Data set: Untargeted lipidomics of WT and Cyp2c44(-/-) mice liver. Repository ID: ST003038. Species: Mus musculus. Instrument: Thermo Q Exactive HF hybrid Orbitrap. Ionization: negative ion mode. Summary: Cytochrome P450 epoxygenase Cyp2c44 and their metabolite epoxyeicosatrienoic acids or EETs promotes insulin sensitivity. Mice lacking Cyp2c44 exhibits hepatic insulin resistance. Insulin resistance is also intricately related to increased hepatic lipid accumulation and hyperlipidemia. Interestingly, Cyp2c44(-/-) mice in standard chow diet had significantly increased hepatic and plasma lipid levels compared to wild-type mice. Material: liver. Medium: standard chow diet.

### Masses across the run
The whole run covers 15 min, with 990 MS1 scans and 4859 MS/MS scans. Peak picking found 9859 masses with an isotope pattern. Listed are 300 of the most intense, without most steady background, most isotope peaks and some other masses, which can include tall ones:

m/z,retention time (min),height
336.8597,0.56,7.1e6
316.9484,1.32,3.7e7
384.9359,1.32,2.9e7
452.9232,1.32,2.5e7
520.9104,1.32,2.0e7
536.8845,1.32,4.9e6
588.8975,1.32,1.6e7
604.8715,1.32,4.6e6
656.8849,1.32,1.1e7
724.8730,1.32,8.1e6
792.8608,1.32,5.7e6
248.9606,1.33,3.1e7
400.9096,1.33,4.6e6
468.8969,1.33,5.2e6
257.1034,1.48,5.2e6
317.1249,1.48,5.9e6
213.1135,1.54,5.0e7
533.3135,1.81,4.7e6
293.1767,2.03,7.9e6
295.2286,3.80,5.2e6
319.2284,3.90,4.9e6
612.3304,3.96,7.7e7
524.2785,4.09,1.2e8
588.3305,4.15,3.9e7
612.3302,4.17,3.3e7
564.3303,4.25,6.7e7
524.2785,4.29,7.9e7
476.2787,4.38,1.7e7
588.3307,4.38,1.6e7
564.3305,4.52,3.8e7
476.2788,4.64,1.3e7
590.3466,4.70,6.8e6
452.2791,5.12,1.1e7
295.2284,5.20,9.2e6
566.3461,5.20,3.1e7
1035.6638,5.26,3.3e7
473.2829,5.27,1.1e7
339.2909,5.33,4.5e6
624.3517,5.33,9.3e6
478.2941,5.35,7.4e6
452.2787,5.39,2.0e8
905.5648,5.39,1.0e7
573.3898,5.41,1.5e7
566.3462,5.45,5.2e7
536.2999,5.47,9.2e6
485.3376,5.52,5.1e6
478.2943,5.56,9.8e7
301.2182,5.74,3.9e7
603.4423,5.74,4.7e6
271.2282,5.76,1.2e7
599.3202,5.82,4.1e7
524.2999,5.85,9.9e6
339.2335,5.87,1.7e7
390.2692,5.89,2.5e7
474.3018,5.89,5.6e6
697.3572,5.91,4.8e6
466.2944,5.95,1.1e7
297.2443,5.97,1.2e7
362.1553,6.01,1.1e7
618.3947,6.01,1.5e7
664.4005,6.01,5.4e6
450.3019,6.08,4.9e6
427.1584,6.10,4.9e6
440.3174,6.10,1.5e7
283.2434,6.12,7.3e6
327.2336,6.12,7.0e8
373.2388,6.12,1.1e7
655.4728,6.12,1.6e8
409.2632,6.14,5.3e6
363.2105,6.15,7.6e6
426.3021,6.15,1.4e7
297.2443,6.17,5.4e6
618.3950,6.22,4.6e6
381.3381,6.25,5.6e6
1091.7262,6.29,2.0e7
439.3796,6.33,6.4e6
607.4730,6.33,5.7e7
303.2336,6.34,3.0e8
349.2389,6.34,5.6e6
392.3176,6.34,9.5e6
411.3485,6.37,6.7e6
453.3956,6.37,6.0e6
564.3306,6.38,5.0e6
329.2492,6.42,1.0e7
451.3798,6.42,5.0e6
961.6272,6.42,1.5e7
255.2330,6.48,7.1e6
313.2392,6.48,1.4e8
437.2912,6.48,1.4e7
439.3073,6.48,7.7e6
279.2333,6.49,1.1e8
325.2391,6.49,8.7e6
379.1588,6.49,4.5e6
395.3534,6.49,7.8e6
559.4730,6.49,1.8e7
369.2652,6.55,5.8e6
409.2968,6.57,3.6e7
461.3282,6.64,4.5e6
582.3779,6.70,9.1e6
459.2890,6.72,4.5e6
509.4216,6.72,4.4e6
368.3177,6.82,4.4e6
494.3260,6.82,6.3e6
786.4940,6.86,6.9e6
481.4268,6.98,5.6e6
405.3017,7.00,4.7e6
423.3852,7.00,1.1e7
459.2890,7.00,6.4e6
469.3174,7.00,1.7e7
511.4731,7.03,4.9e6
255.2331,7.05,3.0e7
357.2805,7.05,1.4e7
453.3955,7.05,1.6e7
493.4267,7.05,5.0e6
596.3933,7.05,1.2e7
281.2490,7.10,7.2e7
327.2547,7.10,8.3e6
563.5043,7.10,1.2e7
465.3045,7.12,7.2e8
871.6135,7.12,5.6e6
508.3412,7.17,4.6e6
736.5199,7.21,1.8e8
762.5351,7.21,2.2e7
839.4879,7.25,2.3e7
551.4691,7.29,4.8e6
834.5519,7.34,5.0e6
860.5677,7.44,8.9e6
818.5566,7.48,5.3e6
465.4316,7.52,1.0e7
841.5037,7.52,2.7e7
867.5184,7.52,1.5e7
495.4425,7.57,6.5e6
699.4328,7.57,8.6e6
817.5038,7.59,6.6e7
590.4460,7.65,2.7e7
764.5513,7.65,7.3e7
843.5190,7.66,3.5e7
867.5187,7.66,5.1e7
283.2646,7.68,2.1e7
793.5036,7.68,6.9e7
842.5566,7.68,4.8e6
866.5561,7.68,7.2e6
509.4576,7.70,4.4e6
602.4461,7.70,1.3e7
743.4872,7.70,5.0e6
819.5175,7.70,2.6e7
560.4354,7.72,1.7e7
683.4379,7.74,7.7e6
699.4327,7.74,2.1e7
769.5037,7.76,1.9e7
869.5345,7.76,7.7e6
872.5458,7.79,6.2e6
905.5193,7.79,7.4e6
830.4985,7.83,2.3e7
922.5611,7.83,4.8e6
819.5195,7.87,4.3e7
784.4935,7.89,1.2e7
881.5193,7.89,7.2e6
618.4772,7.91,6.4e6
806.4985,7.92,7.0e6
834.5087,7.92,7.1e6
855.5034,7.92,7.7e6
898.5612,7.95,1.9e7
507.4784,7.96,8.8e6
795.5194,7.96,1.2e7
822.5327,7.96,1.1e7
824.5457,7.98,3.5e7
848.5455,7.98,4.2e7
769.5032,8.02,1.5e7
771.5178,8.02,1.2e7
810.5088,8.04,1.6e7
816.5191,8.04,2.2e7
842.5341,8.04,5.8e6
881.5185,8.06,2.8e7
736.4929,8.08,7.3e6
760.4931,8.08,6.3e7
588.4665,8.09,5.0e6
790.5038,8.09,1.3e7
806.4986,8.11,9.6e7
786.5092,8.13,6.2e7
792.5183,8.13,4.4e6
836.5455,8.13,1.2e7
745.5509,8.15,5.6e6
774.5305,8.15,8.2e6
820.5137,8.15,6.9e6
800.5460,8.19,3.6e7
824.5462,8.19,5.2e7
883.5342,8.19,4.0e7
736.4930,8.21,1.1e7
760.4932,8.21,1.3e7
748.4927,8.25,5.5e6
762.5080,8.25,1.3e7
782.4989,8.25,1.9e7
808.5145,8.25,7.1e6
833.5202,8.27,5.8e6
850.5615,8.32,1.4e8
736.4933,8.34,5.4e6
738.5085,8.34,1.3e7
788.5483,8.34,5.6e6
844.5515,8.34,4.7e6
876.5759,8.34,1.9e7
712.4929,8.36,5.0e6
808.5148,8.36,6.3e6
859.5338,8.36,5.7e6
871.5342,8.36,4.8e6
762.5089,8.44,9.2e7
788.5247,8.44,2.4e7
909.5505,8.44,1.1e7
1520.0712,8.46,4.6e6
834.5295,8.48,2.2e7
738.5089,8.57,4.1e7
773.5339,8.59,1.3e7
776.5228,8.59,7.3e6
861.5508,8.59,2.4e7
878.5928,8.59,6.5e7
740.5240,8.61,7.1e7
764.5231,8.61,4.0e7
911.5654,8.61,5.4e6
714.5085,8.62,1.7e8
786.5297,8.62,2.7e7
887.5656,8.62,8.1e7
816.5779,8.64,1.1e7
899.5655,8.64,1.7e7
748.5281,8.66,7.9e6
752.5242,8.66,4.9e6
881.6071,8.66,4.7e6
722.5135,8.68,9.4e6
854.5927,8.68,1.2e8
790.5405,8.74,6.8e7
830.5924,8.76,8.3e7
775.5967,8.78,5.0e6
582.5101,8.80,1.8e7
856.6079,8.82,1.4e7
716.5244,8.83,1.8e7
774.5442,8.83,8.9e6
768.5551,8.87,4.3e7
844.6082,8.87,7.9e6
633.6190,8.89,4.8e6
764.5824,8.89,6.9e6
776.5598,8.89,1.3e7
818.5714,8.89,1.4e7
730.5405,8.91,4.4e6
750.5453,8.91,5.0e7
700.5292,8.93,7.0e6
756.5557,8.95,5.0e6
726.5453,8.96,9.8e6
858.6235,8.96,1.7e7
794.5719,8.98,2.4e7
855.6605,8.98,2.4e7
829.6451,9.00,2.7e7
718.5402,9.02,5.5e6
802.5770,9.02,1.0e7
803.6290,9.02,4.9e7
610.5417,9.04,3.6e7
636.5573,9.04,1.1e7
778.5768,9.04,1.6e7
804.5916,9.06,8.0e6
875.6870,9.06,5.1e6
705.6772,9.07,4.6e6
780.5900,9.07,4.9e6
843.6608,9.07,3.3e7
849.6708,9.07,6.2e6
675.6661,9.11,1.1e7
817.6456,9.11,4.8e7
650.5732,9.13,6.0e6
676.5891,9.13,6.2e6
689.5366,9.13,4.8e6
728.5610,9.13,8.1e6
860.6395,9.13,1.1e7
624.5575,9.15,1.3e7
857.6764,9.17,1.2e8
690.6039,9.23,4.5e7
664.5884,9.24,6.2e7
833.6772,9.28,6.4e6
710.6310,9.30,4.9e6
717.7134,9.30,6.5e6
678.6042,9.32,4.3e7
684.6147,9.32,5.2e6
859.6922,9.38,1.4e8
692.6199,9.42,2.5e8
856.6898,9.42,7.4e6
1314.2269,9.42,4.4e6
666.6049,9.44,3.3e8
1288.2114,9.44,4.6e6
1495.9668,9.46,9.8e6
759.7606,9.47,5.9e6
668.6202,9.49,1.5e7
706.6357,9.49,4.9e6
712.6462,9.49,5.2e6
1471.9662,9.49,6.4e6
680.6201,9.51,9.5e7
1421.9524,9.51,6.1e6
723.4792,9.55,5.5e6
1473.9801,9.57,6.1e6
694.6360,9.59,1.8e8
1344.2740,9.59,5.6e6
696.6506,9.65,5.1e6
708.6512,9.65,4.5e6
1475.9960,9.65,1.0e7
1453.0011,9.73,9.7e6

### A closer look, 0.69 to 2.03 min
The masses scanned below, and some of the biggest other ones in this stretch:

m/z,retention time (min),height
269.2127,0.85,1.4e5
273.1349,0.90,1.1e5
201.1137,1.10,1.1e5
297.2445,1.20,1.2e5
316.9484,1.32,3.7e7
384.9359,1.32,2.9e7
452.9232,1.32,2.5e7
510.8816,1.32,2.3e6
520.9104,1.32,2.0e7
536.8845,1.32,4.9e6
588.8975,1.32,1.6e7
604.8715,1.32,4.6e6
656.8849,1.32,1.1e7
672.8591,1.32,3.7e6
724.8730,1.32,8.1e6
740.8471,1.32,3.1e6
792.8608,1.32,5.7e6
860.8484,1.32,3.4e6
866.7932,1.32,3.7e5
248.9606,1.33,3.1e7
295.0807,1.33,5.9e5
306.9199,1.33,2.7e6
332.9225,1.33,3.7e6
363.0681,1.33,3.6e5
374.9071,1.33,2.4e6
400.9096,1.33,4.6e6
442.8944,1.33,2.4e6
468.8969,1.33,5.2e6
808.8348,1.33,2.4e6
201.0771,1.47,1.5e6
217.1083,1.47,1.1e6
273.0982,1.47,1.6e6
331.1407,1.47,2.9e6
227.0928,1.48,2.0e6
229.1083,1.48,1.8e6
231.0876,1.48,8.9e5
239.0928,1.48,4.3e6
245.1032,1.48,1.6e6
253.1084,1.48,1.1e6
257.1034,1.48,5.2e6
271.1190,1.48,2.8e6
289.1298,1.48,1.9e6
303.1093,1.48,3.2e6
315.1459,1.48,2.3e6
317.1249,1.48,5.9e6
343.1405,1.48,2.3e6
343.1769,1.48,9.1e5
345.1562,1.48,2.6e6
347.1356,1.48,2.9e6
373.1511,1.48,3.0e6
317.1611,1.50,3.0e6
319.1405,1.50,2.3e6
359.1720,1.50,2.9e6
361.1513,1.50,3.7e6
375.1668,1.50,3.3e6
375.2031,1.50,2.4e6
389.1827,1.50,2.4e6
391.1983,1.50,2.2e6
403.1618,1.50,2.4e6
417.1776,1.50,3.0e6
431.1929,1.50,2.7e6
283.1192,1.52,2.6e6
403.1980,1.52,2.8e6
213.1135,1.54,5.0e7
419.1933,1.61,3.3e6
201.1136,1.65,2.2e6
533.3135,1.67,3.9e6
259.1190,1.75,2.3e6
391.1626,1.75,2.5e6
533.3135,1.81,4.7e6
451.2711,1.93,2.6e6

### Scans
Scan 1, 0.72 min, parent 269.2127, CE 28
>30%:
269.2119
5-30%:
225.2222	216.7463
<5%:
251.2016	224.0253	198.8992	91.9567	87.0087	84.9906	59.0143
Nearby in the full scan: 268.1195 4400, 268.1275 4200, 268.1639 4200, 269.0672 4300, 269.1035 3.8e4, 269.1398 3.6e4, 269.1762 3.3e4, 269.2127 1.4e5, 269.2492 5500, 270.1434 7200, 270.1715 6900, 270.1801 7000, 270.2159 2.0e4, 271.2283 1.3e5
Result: Best ion formula, uncertain: C16H29O3-.

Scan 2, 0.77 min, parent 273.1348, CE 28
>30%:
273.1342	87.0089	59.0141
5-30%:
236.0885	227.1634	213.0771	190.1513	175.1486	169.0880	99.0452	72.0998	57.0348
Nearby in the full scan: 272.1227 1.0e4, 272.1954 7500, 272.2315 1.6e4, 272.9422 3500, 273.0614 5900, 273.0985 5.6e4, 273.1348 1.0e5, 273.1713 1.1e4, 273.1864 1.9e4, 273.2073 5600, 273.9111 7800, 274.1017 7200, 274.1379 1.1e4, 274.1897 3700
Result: The ion is C13H21O6-.
Assigned peaks: 273.1342 C13H21O6- (precursor); 213.0771 C10H13O5-; 169.0880 C9H13O3-; 99.0452 C5H7O2-; 87.0089 C3H3O3-; 59.0141 C2H3O2-; 57.0348 C3H5O-

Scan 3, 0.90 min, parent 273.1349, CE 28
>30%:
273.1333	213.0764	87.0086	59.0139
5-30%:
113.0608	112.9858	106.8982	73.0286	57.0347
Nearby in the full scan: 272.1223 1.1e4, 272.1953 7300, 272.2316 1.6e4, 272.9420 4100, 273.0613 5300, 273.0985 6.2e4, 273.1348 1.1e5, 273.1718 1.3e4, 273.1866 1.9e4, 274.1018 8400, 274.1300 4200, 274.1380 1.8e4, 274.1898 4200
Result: The ion is C13H21O6-.
Assigned peaks: 273.1333 C13H21O6- (precursor); 213.0764 C10H13O5-; 113.0608 C6H9O2-; 87.0086 C3H3O3-; 73.0286 C3H5O2-; 59.0139 C2H3O2-; 57.0347 C3H5O-

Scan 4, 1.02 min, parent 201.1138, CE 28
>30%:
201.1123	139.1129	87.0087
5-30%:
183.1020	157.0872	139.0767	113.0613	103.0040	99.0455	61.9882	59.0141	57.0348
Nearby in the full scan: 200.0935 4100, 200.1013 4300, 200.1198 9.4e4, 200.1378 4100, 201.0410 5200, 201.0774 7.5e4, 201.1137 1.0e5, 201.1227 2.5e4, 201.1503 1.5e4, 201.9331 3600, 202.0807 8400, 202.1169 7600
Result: The ion is C10H17O4-.
Assigned peaks: 201.1123 C10H17O4- (precursor); 157.0872 C8H13O3-; 139.1129 C9H15O-; 139.0767 C8H11O2-; 113.0613 C6H9O2-; 103.0040 C3H3O4-; 99.0455 C5H7O2-; 87.0087 C3H3O3-; 59.0141 C2H3O2-; 57.0348 C3H5O-

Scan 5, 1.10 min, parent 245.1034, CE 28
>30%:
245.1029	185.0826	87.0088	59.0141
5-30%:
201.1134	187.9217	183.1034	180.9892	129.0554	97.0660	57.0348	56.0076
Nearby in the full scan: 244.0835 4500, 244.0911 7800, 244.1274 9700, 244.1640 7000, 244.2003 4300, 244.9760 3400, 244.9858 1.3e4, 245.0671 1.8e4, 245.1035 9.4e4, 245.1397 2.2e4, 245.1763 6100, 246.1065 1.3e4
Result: The ion is C11H17O6-.
Assigned peaks: 245.1029 C11H17O6- (precursor); 201.1134 C10H17O4-; 185.0826 C9H13O4-; 183.1034 C10H15O3-; 129.0554 C6H9O3-; 97.0660 C6H9O-; 87.0088 C3H3O3-; 59.0141 C2H3O2-; 57.0348 C3H5O-

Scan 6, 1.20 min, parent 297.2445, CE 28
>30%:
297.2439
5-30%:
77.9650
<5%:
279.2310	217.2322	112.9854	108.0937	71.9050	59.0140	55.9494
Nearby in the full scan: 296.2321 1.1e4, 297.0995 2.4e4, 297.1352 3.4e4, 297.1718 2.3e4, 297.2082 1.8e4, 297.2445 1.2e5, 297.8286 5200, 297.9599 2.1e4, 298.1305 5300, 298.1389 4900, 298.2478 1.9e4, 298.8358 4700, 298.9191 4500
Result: Best ion formula, uncertain: C18H33O3-. The spectrum may be mixed.

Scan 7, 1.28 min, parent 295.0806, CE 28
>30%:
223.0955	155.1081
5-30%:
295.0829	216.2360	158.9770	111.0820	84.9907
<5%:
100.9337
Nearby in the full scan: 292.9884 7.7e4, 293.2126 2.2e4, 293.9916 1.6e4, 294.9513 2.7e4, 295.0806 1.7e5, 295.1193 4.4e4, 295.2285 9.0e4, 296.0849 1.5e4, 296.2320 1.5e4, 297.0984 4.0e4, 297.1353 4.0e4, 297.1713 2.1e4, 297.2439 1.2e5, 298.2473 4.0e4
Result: Ion C12H16NaO7-, likely [M-H+HCOONa]- of C11H16O5; structure open. Another ion of the same compound would help confirm this.
Assigned peaks: 295.0829 C12H16NaO7- (precursor); 223.0955 C10H16NaO4-; 155.1081 C9H15O2-; 111.0820 C7H11O-; 84.9907 CH2NaO3-

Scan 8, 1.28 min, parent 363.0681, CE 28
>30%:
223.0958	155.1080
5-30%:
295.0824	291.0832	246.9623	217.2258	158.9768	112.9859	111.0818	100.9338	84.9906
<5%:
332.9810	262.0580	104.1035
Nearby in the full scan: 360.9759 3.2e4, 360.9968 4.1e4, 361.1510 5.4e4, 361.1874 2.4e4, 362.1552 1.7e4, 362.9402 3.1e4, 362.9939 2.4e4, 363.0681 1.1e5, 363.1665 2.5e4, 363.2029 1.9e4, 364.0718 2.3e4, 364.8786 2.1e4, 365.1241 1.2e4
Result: Low-mass fragments fit 155.1080 C9H15O2-, 111.0818 C7H11O-. No formula scored well. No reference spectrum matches.

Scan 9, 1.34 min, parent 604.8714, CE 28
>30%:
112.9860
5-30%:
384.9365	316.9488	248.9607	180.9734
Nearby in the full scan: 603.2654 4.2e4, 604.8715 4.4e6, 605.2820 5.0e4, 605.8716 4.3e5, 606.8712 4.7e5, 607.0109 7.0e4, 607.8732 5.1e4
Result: Reads as inorganic or metal-containing ion.

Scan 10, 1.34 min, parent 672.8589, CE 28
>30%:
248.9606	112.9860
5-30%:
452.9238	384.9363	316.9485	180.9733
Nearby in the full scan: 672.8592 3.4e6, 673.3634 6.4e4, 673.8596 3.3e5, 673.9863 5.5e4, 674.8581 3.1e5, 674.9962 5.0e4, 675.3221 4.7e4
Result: Reads as inorganic or metal-containing ion.

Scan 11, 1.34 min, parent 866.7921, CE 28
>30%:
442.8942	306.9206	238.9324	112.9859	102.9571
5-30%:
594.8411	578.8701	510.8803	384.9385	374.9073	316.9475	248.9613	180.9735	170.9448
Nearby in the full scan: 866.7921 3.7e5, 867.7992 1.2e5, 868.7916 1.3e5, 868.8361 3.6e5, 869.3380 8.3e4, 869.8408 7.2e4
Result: Likely salt cluster ion: C12H12O24ClNa11K-.

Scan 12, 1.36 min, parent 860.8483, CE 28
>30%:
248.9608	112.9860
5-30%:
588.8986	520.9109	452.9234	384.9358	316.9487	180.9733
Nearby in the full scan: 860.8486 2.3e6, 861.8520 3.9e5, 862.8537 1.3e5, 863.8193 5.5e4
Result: Likely salt cluster ion: C13H9O22F6Na10-.

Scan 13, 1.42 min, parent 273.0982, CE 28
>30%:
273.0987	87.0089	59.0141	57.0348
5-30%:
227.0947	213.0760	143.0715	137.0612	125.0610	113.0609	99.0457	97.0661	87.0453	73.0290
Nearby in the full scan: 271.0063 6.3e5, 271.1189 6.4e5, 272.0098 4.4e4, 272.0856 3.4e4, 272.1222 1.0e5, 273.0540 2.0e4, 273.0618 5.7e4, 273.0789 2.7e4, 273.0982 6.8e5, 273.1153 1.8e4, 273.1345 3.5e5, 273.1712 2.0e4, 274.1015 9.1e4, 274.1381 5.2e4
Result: The ion is C12H17O7-.
Assigned peaks: 273.0987 C12H17O7- (precursor); 143.0715 C7H11O3-; 137.0612 C8H9O2-; 125.0610 C7H9O2-; 113.0609 C6H9O2-; 99.0457 C5H7O2-; 97.0661 C6H9O-; 87.0453 C4H7O2-; 87.0089 C3H3O3-; 73.0290 C3H5O2-; 59.0141 C2H3O2-; 57.0348 C3H5O-

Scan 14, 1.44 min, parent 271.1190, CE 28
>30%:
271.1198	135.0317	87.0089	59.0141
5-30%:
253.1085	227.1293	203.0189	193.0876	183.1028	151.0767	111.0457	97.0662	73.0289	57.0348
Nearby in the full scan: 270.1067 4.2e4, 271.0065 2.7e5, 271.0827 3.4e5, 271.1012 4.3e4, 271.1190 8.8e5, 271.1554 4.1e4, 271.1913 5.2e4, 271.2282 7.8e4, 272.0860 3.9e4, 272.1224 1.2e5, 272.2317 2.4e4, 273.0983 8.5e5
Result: The ion is C13H19O6-.
Assigned peaks: 271.1198 C13H19O6- (precursor); 253.1085 C13H17O5-; 227.1293 C12H19O4-; 193.0876 C11H13O3-; 183.1028 C10H15O3-; 151.0767 C9H11O2-; 111.0457 C6H7O2-; 97.0662 C6H9O-; 87.0089 C3H3O3-; 73.0289 C3H5O2-; 59.0141 C2H3O2-; 57.0348 C3H5O-

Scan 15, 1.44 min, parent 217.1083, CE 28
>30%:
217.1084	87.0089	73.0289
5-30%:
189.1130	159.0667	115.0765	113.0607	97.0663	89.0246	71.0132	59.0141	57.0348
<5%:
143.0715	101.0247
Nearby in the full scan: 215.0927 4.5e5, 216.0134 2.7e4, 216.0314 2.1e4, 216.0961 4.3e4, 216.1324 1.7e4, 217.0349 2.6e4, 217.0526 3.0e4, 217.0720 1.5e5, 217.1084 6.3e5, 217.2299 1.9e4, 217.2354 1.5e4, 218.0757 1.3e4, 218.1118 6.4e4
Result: The ion is C10H17O5-.
Assigned peaks: 217.1084 C10H17O5- (precursor); 189.1130 C9H17O4-; 159.0667 C7H11O4-; 143.0715 C7H11O3-; 115.0765 C6H11O2-; 113.0607 C6H9O2-; 101.0247 C4H5O3-; 97.0663 C6H9O-; 89.0246 C3H5O3-; 87.0089 C3H3O3-; 73.0289 C3H5O2-; 71.0132 C3H3O2-; 59.0141 C2H3O2-; 57.0348 C3H5O-

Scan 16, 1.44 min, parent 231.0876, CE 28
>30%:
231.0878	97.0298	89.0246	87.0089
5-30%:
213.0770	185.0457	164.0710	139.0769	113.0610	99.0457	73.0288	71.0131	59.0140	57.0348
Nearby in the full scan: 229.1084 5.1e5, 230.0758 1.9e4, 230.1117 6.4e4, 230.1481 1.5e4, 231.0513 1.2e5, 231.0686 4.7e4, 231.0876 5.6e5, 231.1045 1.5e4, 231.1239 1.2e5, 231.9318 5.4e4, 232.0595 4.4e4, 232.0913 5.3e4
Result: The ion is C10H15O6-.
Assigned peaks: 231.0878 C10H15O6- (precursor); 213.0770 C10H13O5-; 185.0457 C8H9O5-; 139.0769 C8H11O2-; 113.0610 C6H9O2-; 99.0457 C5H7O2-; 97.0298 C5H5O2-; 89.0246 C3H5O3-; 87.0089 C3H3O3-; 73.0288 C3H5O2-; 71.0131 C3H3O2-; 59.0140 C2H3O2-; 57.0348 C3H5O-

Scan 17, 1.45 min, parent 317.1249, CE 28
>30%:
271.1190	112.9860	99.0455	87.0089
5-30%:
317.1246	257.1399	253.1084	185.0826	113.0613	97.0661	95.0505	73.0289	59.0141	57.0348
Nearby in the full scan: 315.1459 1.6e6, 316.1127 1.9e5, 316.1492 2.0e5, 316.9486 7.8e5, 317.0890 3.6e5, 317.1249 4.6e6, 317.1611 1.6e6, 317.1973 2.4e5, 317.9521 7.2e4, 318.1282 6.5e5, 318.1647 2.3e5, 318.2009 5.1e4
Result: Appears at about the same time as scan 14, and together they fit one molecule, C13H20O6, as [M-H]- there and [M+HCOO]- here. That would make the ion C14H21O8-.
Assigned peaks: 317.1246 C14H21O8- (precursor); 271.1190 C13H19O6-; 253.1084 C13H17O5-; 185.0826 C9H13O4-; 113.0613 C6H9O2-; 99.0455 C5H7O2-; 97.0661 C6H9O-; 95.0505 C6H7O-; 87.0089 C3H3O3-; 73.0289 C3H5O2-; 59.0141 C2H3O2-; 57.0348 C3H5O-

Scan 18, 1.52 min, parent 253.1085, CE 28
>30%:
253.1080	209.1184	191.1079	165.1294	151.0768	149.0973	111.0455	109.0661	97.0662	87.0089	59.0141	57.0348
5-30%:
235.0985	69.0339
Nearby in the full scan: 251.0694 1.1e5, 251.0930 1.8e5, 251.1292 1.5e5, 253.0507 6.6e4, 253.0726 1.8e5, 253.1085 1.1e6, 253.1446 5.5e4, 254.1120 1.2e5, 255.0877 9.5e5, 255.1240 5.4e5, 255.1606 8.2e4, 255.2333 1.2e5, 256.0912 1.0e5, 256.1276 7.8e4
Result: Comes out with scan 14, and the two masses fit one molecule, C13H20O6, as [M-H]- there and [M-H-H2O]- here. That would make the ion C13H17O5-.
Assigned peaks: 253.1080 C13H17O5- (precursor); 235.0985 C13H15O4-; 209.1184 C12H17O3-; 191.1079 C12H15O2-; 165.1294 C11H17O-; 151.0768 C9H11O2-; 149.0973 C10H13O-; 111.0455 C6H7O2-; 109.0661 C7H9O-; 97.0662 C6H9O-; 87.0089 C3H3O3-; 69.0339 C4H5O-; 59.0141 C2H3O2-; 57.0348 C3H5O-

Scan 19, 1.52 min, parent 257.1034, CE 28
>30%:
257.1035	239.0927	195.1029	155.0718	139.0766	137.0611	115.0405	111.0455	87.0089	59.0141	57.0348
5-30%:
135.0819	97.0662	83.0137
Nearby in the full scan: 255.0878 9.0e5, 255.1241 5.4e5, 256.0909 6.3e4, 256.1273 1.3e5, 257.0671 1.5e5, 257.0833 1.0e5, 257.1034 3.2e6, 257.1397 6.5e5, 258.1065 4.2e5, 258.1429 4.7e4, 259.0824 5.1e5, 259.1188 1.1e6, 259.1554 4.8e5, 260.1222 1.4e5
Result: The ion is C12H17O6-.
Assigned peaks: 257.1035 C12H17O6- (precursor); 239.0927 C12H15O5-; 195.1029 C11H15O3-; 155.0718 C8H11O3-; 139.0766 C8H11O2-; 137.0611 C8H9O2-; 135.0819 C9H11O-; 115.0405 C5H7O3-; 111.0455 C6H7O2-; 97.0662 C6H9O-; 87.0089 C3H3O3-; 83.0137 C4H3O2-; 59.0141 C2H3O2-; 57.0348 C3H5O-

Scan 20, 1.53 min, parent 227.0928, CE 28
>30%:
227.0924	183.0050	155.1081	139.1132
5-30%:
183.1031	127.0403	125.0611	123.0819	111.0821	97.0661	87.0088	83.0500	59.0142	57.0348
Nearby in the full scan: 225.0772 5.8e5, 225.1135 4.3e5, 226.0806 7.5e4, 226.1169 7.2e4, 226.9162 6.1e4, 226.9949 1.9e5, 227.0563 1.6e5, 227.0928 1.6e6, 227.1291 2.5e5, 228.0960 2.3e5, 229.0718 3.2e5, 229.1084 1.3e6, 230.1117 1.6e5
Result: The ion is C11H15O5-.
Assigned peaks: 227.0924 C11H15O5- (precursor); 183.1031 C10H15O3-; 155.1081 C9H15O2-; 139.1132 C9H15O-; 127.0403 C6H7O3-; 125.0611 C7H9O2-; 123.0819 C8H11O-; 111.0821 C7H11O-; 97.0661 C6H9O-; 87.0088 C3H3O3-; 83.0500 C5H7O-; 59.0142 C2H3O2-; 57.0348 C3H5O-

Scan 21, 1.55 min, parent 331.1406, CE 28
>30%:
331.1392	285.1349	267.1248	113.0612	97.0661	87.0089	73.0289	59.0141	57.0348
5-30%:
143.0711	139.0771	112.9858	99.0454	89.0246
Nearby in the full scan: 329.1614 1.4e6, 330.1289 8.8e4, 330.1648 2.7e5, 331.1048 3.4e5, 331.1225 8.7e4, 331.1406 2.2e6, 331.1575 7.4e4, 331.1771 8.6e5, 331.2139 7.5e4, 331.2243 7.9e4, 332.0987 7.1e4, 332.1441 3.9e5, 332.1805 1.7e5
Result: Best ion formula, uncertain: C15H23O8-.
Assigned peaks: 331.1392 C15H23O8- (precursor); 285.1349 C14H21O6-; 267.1248 C14H19O5-; 143.0711 C7H11O3-; 139.0771 C8H11O2-; 113.0612 C6H9O2-; 99.0454 C5H7O2-; 97.0661 C6H9O-; 89.0246 C3H5O3-; 87.0089 C3H3O3-; 73.0289 C3H5O2-; 59.0141 C2H3O2-; 57.0348 C3H5O-

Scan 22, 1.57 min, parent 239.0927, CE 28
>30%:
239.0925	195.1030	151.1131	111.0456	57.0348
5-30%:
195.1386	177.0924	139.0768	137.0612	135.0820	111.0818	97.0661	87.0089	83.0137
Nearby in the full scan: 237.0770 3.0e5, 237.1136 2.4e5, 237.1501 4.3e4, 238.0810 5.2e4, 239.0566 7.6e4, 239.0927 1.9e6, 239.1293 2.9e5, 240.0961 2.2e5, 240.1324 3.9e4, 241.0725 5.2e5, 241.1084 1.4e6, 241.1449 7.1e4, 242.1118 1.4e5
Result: Comes out with scan 19, and the two masses fit one molecule, C12H18O6, as [M-H]- there and [M-H-H2O]- here. The ion is then C12H15O5-.
Assigned peaks: 239.0925 C12H15O5- (precursor); 195.1030 C11H15O3-; 177.0924 C11H13O2-; 151.1131 C10H15O-; 139.0768 C8H11O2-; 137.0612 C8H9O2-; 135.0820 C9H11O-; 111.0818 C7H11O-; 111.0456 C6H7O2-; 97.0661 C6H9O-; 87.0089 C3H3O3-; 83.0137 C4H3O2-; 57.0348 C3H5O-

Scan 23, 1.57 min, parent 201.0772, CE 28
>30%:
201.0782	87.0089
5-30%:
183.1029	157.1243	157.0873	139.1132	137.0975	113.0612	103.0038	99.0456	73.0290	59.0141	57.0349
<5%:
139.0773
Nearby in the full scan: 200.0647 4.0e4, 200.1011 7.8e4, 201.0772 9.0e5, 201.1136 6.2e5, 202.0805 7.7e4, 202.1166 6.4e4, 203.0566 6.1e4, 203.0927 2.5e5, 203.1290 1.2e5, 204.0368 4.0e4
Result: Best ion formula, uncertain: C9H13O5-.
Assigned peaks: 201.0782 C9H13O5- (precursor); 157.0873 C8H13O3-; 139.0773 C8H11O2-; 113.0612 C6H9O2-; 103.0038 C3H3O4-; 99.0456 C5H7O2-; 87.0089 C3H3O3-; 73.0290 C3H5O2-; 59.0141 C2H3O2-; 57.0349 C3H5O-

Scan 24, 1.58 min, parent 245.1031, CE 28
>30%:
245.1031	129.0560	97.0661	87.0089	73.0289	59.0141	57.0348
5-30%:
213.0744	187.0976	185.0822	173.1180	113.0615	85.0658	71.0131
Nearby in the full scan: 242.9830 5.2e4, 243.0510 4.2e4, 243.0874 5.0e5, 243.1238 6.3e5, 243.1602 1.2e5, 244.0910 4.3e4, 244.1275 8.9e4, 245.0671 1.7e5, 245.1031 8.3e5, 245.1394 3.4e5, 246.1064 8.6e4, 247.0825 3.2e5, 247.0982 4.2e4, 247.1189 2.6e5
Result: The ion is C11H17O6-.
Assigned peaks: 245.1031 C11H17O6- (precursor); 187.0976 C9H15O4-; 185.0822 C9H13O4-; 173.1180 C9H17O3-; 129.0560 C6H9O3-; 113.0615 C6H9O2-; 97.0661 C6H9O-; 87.0089 C3H3O3-; 85.0658 C5H9O-; 73.0289 C3H5O2-; 71.0131 C3H3O2-; 59.0141 C2H3O2-; 57.0348 C3H5O-

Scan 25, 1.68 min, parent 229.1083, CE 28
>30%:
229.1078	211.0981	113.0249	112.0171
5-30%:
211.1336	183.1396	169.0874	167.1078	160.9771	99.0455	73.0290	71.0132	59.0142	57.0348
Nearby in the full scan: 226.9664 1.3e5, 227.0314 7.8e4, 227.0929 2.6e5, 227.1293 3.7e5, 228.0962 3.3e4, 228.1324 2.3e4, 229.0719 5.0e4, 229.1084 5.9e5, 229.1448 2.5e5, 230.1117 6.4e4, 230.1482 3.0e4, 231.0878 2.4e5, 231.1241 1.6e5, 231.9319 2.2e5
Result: The ion is C11H17O5-.
Assigned peaks: 229.1078 C11H17O5- (precursor); 211.0981 C11H15O4-; 169.0874 C9H13O3-; 167.1078 C10H15O2-; 113.0249 C5H5O3-; 112.0171 C5H4O3-•; 99.0455 C5H7O2-; 73.0290 C3H5O2-; 71.0132 C3H3O2-; 59.0142 C2H3O2-; 57.0348 C3H5O-

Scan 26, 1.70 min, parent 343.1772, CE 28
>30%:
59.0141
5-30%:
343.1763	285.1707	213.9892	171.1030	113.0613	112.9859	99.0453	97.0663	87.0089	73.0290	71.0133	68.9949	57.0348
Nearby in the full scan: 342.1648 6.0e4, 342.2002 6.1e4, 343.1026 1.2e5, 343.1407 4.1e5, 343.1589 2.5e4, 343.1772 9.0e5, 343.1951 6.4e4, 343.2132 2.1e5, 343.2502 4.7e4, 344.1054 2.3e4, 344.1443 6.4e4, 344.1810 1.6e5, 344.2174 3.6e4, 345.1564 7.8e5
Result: The ion is C17H27O7-. Another ion of the same compound would help confirm this.
Assigned peaks: 343.1763 C17H27O7- (precursor); 285.1707 C15H25O5-; 171.1030 C9H15O3-; 113.0613 C6H9O2-; 99.0453 C5H7O2-; 97.0663 C6H9O-; 87.0089 C3H3O3-; 73.0290 C3H5O2-; 71.0133 C3H3O2-; 59.0141 C2H3O2-; 57.0348 C3H5O-

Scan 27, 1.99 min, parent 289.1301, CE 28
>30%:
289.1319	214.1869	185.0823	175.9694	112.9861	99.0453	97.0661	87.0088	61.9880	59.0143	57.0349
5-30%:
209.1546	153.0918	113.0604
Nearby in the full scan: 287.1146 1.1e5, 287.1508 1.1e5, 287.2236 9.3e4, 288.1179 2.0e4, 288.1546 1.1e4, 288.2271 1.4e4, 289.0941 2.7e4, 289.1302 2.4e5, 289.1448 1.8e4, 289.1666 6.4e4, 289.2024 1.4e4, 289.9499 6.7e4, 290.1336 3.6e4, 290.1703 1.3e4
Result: Low-mass fragments fit 99.0453 C5H7O2-, 97.0661 C6H9O-, 87.0088 C3H3O3-, 59.0143 C2H3O2-, 57.0349 C3H5O-. No formula scored well. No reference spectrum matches.

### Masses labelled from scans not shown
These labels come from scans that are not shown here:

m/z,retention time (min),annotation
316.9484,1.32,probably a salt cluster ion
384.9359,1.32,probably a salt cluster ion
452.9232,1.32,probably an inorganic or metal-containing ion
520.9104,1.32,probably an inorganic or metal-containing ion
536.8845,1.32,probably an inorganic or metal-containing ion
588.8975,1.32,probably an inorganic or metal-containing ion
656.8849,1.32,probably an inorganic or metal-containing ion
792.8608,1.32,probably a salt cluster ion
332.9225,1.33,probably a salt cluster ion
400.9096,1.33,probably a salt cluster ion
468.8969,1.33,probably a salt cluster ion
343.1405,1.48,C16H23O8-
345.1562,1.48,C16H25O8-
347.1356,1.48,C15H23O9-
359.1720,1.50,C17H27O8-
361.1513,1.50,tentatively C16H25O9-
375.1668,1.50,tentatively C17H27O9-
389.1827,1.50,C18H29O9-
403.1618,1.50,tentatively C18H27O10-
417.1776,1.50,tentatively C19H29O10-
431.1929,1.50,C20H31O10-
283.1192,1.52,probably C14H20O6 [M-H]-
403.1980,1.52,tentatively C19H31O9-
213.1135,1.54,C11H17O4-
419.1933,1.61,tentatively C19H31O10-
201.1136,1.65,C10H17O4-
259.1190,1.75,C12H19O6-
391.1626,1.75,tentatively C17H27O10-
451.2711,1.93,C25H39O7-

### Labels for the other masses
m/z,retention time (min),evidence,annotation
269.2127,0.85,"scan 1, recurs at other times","tentatively C16H29O3- (perhaps background, or a peak's tail)"
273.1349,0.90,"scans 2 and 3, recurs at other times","C13H21O6- (perhaps background, or a peak's tail)"
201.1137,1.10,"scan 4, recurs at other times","C10H17O4- (perhaps background, or a peak's tail)"
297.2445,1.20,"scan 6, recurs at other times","tentatively C18H33O3- (the spectrum may be mixed) (perhaps background, or a peak's tail)"
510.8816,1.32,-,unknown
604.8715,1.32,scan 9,probably an inorganic or metal-containing ion
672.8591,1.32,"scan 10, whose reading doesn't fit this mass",unknown
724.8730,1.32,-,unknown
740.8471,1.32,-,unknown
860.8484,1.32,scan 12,probably a salt cluster ion
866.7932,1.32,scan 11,probably a salt cluster ion
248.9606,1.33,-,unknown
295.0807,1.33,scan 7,probably C11H16O5 [M-H+HCOONa]-
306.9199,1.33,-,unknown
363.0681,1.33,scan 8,unknown
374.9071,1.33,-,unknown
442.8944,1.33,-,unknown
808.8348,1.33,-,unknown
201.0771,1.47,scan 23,tentatively C9H13O5-
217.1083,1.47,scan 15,C10H17O5-
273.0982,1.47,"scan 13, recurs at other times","C12H17O7- (perhaps background, or a peak's tail)"
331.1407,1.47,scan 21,tentatively C15H23O8-
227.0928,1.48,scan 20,C11H15O5-
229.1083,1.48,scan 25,C11H17O5-
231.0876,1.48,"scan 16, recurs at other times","C10H15O6- (perhaps background, or a peak's tail)"
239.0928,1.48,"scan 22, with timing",probably [M-H-H2O]- of the molecule that gives 257.1034 (C12H18O6)
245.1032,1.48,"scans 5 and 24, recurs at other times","C11H17O6- (perhaps background, or a peak's tail)"
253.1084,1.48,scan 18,C13H17O5-
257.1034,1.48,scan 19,"C12H17O6-, which with 303.1093 and 239.0928 fits [M-H]- of C12H18O6"
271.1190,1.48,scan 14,C13H19O6-
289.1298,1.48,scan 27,unknown
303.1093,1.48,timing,probably [M+HCOO]- of the molecule that gives 257.1034 (C12H18O6)
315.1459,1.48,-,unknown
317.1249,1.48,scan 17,C14H21O8-
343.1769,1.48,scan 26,probably C17H27O7-
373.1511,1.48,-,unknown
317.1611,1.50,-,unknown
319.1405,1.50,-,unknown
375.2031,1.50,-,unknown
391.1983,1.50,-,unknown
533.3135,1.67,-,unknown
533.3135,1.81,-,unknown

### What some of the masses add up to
- At 1.48 min, 3 masses probably come from one molecule, C12H18O6: 257.1034 [M-H]-, 303.1093 [M+HCOO]- and 239.0928 [M-H-H2O]-.